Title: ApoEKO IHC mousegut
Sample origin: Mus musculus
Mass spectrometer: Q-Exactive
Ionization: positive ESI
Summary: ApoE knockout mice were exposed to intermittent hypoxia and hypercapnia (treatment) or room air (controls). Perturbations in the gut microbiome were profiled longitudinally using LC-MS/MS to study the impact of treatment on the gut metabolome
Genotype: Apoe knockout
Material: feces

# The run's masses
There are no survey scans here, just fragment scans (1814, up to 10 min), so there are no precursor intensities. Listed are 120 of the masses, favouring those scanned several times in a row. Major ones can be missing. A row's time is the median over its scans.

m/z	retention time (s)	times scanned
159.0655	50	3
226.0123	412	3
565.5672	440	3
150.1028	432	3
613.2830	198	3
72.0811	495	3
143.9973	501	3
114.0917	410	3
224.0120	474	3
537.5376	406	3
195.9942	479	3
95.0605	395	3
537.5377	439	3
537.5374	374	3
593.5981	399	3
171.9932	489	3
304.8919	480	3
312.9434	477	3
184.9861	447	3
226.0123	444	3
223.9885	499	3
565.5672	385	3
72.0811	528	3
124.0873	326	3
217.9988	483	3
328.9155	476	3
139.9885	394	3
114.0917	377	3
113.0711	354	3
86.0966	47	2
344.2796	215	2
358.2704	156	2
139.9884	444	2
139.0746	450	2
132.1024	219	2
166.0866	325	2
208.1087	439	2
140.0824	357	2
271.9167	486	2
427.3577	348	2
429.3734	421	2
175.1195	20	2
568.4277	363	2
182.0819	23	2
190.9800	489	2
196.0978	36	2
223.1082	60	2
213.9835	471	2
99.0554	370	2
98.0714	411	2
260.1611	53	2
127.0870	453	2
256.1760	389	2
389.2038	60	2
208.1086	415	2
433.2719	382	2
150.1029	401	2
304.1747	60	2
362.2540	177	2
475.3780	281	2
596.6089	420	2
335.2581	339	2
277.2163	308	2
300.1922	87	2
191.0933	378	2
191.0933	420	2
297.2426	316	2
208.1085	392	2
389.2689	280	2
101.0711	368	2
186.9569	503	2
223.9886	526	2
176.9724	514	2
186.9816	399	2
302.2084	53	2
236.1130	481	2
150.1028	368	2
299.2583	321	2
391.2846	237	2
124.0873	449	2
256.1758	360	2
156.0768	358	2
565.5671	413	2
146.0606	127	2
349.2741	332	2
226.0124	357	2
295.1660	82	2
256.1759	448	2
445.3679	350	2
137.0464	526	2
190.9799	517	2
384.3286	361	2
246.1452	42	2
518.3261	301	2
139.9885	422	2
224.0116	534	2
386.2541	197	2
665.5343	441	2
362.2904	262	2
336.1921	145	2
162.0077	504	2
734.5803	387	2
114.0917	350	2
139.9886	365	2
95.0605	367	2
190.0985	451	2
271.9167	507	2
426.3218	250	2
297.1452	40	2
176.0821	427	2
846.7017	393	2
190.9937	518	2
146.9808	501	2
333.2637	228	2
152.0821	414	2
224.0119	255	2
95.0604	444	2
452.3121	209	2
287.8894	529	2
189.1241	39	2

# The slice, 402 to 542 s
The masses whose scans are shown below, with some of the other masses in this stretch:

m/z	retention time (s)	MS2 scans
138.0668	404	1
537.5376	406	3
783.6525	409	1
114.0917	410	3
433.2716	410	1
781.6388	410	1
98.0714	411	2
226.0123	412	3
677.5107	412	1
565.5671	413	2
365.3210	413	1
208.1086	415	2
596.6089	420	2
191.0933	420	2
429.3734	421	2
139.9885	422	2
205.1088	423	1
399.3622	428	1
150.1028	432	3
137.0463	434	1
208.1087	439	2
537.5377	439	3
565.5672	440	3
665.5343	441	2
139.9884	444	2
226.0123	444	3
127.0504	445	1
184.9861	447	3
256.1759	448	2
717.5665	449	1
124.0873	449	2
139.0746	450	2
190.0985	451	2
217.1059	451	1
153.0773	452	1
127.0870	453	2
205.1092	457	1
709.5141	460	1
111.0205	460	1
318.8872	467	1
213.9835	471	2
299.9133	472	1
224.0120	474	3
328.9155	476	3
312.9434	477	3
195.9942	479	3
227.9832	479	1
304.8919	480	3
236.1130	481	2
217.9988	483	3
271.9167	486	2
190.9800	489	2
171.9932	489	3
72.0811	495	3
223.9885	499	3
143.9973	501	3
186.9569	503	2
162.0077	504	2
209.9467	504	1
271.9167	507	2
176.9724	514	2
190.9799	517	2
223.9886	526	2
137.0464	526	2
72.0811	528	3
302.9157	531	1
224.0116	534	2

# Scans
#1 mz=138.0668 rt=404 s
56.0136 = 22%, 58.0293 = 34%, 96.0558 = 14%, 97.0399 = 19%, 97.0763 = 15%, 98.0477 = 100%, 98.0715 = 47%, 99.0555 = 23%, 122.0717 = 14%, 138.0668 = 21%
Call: Tentative composition C6H8N3O+. This ion alone may not settle the call. (p = 0.65)

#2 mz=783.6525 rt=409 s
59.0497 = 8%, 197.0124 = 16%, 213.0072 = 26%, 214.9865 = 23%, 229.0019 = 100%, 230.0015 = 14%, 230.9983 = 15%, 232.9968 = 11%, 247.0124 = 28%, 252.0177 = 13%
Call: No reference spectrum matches. No formula scored well. Low-mass fragments fit 59.0497 C3H7O+.

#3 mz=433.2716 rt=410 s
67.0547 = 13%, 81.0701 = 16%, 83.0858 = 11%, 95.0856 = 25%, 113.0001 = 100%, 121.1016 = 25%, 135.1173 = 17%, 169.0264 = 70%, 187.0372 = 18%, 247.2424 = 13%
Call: Fragments: 169.0264 C4H10O5P+, 113.0001 CH6O4P+. Ion C22H42O6P+, likely [M+H]+ of C22H41O6P; structure open. (p = 0.85).
Possible structures (probability): 0.26 CCCCCCCCC=CCCCCCCCC(=O)OCC1COP(=O)(OC)O1 as [M+H]+; 0.09 CCCCCC=CCC=CCCCCCCC=COCC(O)COP(=O)(O)OC as [M+H]+ (in silico); 0.03 CCCCCCCCC=CCCCCCCCC(=O)OCC(O)COP(=O)(O)OC as [M+H-H2O]+; 0.62 not listed

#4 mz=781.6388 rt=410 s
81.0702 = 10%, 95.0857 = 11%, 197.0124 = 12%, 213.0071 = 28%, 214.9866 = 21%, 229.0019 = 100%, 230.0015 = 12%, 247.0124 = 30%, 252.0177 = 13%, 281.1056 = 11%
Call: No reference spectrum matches. No formula scored well. Low-mass fragments fit 95.0857 C7H11+, 81.0702 C6H9+.

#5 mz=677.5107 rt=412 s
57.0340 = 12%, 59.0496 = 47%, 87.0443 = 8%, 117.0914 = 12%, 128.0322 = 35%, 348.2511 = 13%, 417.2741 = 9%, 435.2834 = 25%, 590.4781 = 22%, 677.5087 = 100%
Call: Ion C37H70N2NaO7+, likely [M+Na]+ of C37H70N2O7; structure open. This ion alone may not settle the call. (p = 0.77)

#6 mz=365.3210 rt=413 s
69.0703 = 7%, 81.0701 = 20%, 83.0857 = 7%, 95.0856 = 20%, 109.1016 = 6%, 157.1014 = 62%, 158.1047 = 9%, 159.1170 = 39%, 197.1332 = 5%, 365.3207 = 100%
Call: Assigned product ions: 159.1170 C12H15+, 157.1014 C12H13+. Tentative composition C27H41+. (p = 0.78)

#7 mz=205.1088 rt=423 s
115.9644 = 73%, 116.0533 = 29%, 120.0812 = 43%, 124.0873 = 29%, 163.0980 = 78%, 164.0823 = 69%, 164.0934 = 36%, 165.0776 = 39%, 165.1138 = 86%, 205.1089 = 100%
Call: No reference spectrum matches. No formula scored well. Losses from the precursor: C2H2O to 163.0980. Low-mass fragments fit 165.1138 C8H13N4+, 164.0934 C7H10N5+, 163.0980 C8H11N4+, 124.0873 C6H10N3+, 120.0812 C8H10N+. Possible markers: 120.0812 (phenylalanine immonium).

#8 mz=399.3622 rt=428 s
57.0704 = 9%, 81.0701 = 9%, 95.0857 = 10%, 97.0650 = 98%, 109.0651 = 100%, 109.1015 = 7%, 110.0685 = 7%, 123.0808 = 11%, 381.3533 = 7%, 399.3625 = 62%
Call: Fragment formulas: 109.0651 C7H9O+, 97.0650 C6H9O+. [M+H]+ of C28H46O; best candidate, uncertain: campest-4-en-3-one, CC(C)C(C)CCC(C)C1CCC2C3CCC4=CC(=O)CCC4(C)C3CCC12C. (p = 0.69). Likely class: Steroids and steroid derivatives.
Possible structures for C28H46O [M+H]+ (probability): 0.69 campest-4-en-3-one, CC(C)C(C)CCC(C)C1CCC2C3CCC4=CC(=O)CCC4(C)C3CCC12C; 0.03 CCC(C)CCCC(C)C1CCC2C3CCC4=CC(=O)CCC4(C)C3CCC12C; 0.28 not listed

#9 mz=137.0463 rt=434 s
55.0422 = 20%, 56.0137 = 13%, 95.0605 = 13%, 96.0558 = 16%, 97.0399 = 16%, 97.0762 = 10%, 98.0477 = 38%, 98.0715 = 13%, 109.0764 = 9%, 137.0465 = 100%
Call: Assigned ions: 97.0399 C4H5N2O+, 56.0137 C2H2NO+. Ion C5H5N4O+, likely [M+H]+ of C5H4N4O; structure open.

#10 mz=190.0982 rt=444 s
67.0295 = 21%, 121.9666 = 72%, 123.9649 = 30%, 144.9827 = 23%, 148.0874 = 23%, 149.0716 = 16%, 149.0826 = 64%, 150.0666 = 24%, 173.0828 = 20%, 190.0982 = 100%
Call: Tentative composition C10H12N3O+. This spectrum alone may not be enough to confirm it.

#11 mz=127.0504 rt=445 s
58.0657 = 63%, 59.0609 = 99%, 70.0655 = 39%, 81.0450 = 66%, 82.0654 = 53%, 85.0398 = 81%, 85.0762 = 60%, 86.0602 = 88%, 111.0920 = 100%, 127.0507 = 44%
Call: Peaks explained: 85.0398 C3H5N2O+, 81.0450 C4H5N2+. Ion C5H7N2O2+, likely [M+H]+ of C5H6N2O2; structure open.

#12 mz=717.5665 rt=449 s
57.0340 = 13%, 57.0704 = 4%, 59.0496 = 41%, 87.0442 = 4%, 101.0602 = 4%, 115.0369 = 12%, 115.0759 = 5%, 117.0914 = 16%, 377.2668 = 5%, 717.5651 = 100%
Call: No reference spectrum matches. No formula scored well. Low-mass fragments fit 117.0914 C6H13O2+, 115.0759 C6H11O2+, 59.0496 C3H7O+, 57.0704 C4H9+, 57.0340 C3H5O+.

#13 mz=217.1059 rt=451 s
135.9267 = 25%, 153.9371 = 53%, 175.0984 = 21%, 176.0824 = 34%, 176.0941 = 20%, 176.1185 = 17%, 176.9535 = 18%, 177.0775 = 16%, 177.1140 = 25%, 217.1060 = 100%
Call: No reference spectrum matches. No formula scored well.

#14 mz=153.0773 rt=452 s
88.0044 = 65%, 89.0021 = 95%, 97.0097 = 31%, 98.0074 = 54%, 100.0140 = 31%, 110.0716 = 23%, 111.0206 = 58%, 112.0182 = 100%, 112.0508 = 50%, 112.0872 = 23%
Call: Tentative composition C6H9N4O+. This spectrum alone may not be enough to confirm it. Much of the strong signal is not assigned to this ion.

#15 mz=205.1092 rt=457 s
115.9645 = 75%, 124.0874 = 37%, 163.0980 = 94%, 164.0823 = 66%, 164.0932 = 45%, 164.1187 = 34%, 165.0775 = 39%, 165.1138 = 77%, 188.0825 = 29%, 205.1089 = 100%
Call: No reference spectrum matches. No formula scored well. Losses from the precursor: NH3 to 188.0825, C2H2O to 163.0980. Low-mass fragments fit 165.1138 C8H13N4+, 164.0932 C7H10N5+, 163.0980 C8H11N4+, 124.0874 C6H10N3+.

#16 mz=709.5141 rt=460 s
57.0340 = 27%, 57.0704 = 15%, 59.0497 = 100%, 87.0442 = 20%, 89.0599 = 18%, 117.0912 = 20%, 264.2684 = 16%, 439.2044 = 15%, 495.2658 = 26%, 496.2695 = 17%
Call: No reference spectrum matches. No formula scored well. Low-mass fragments fit 117.0912 C6H13O2+, 89.0599 C4H9O2+, 87.0442 C4H7O2+, 59.0497 C3H7O+, 57.0340 C3H5O+. Possible markers: 89.0599 (polyethylene glycol unit).

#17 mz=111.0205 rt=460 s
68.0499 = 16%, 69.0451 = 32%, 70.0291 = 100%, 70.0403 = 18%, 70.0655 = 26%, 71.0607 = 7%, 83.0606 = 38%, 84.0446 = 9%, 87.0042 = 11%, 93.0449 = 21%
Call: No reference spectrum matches. No formula scored well.

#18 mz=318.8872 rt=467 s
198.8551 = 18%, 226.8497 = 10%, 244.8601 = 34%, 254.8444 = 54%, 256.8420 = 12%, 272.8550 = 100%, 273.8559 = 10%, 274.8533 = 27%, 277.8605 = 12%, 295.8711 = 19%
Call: Likely inorganic or metal-containing ion. (p = 0.80)

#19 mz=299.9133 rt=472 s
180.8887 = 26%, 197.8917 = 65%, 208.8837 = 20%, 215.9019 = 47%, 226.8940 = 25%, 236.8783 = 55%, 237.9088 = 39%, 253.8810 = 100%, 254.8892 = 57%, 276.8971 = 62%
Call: Likely inorganic or metal-containing ion. (p = 0.80)

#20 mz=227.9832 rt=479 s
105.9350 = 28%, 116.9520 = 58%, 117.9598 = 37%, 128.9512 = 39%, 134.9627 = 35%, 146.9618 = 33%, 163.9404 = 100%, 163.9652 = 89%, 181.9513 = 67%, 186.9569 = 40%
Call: Likely inorganic or metal-containing ion. (p = 0.80)

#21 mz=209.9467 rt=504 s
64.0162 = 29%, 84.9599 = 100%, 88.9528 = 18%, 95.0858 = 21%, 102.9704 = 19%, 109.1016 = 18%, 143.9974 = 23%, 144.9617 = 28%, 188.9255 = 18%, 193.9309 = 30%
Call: Likely inorganic or metal-containing ion. This scan alone may not settle the call. (p = 0.78)

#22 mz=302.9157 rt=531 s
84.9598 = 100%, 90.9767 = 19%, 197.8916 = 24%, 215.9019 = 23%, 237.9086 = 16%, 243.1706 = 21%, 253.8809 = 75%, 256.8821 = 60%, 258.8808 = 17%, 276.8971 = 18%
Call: Likely inorganic or metal-containing ion. (p = 0.80)

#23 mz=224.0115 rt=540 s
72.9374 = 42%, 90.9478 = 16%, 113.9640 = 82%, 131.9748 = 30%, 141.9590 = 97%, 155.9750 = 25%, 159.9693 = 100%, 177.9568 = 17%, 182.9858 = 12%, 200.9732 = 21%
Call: Likely inorganic or metal-containing ion. (p = 0.80)

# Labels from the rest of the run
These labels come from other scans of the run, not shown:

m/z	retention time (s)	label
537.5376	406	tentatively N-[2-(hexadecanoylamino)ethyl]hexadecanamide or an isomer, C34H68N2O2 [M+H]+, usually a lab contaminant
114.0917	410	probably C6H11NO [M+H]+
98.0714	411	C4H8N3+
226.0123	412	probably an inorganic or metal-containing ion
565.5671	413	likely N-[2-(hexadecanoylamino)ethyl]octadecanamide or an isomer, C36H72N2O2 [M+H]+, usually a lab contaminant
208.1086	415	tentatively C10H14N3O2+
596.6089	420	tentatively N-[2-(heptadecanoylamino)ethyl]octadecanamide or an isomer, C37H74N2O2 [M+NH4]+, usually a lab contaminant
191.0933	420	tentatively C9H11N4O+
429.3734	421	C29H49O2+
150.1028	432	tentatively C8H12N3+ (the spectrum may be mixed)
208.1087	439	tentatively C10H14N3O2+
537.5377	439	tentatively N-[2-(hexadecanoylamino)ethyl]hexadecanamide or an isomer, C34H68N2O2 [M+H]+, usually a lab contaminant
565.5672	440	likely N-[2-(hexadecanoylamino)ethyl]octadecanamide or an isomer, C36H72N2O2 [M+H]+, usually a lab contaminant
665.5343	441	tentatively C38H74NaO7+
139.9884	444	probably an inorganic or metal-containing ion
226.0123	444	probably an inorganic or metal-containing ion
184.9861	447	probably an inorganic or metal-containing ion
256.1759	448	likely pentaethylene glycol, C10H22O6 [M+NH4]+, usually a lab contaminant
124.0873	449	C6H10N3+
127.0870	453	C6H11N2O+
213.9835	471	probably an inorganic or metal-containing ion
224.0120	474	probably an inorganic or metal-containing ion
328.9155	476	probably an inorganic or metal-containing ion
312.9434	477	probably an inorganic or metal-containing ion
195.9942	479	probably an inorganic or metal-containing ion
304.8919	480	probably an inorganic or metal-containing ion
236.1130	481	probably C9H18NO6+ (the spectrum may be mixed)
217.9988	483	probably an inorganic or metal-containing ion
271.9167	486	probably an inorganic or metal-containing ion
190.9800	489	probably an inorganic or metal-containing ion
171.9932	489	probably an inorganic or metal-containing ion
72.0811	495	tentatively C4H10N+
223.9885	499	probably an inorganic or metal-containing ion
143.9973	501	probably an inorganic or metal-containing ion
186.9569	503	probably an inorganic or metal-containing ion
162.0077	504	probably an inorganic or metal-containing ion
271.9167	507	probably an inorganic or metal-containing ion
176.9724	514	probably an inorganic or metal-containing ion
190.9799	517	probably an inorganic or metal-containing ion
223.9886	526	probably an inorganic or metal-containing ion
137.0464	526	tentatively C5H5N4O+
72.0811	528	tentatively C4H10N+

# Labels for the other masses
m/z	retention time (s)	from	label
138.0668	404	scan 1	tentatively C6H8N3O+
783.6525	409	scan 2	unlabelled
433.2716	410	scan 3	probably C22H41O6P [M+H]+
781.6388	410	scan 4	unlabelled
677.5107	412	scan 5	probably C37H70N2O7 [M+Na]+
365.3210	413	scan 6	tentatively C27H41+
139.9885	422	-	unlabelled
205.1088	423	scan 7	unlabelled
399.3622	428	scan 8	tentatively campest-4-en-3-one, C28H46O [M+H]+
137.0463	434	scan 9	probably C5H4N4O [M+H]+
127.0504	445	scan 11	probably C5H6N2O2 [M+H]+
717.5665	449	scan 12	unlabelled
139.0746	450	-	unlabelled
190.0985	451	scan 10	tentatively C10H12N3O+
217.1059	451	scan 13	unlabelled
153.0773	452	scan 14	tentatively C6H9N4O+ (the spectrum may be mixed)
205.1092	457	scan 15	unlabelled
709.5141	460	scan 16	unlabelled
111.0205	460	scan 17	unlabelled
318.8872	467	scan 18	probably an inorganic or metal-containing ion
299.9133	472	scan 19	probably an inorganic or metal-containing ion
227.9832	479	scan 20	probably an inorganic or metal-containing ion
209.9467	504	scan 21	probably an inorganic or metal-containing ion
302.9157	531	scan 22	probably an inorganic or metal-containing ion
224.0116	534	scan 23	probably an inorganic or metal-containing ion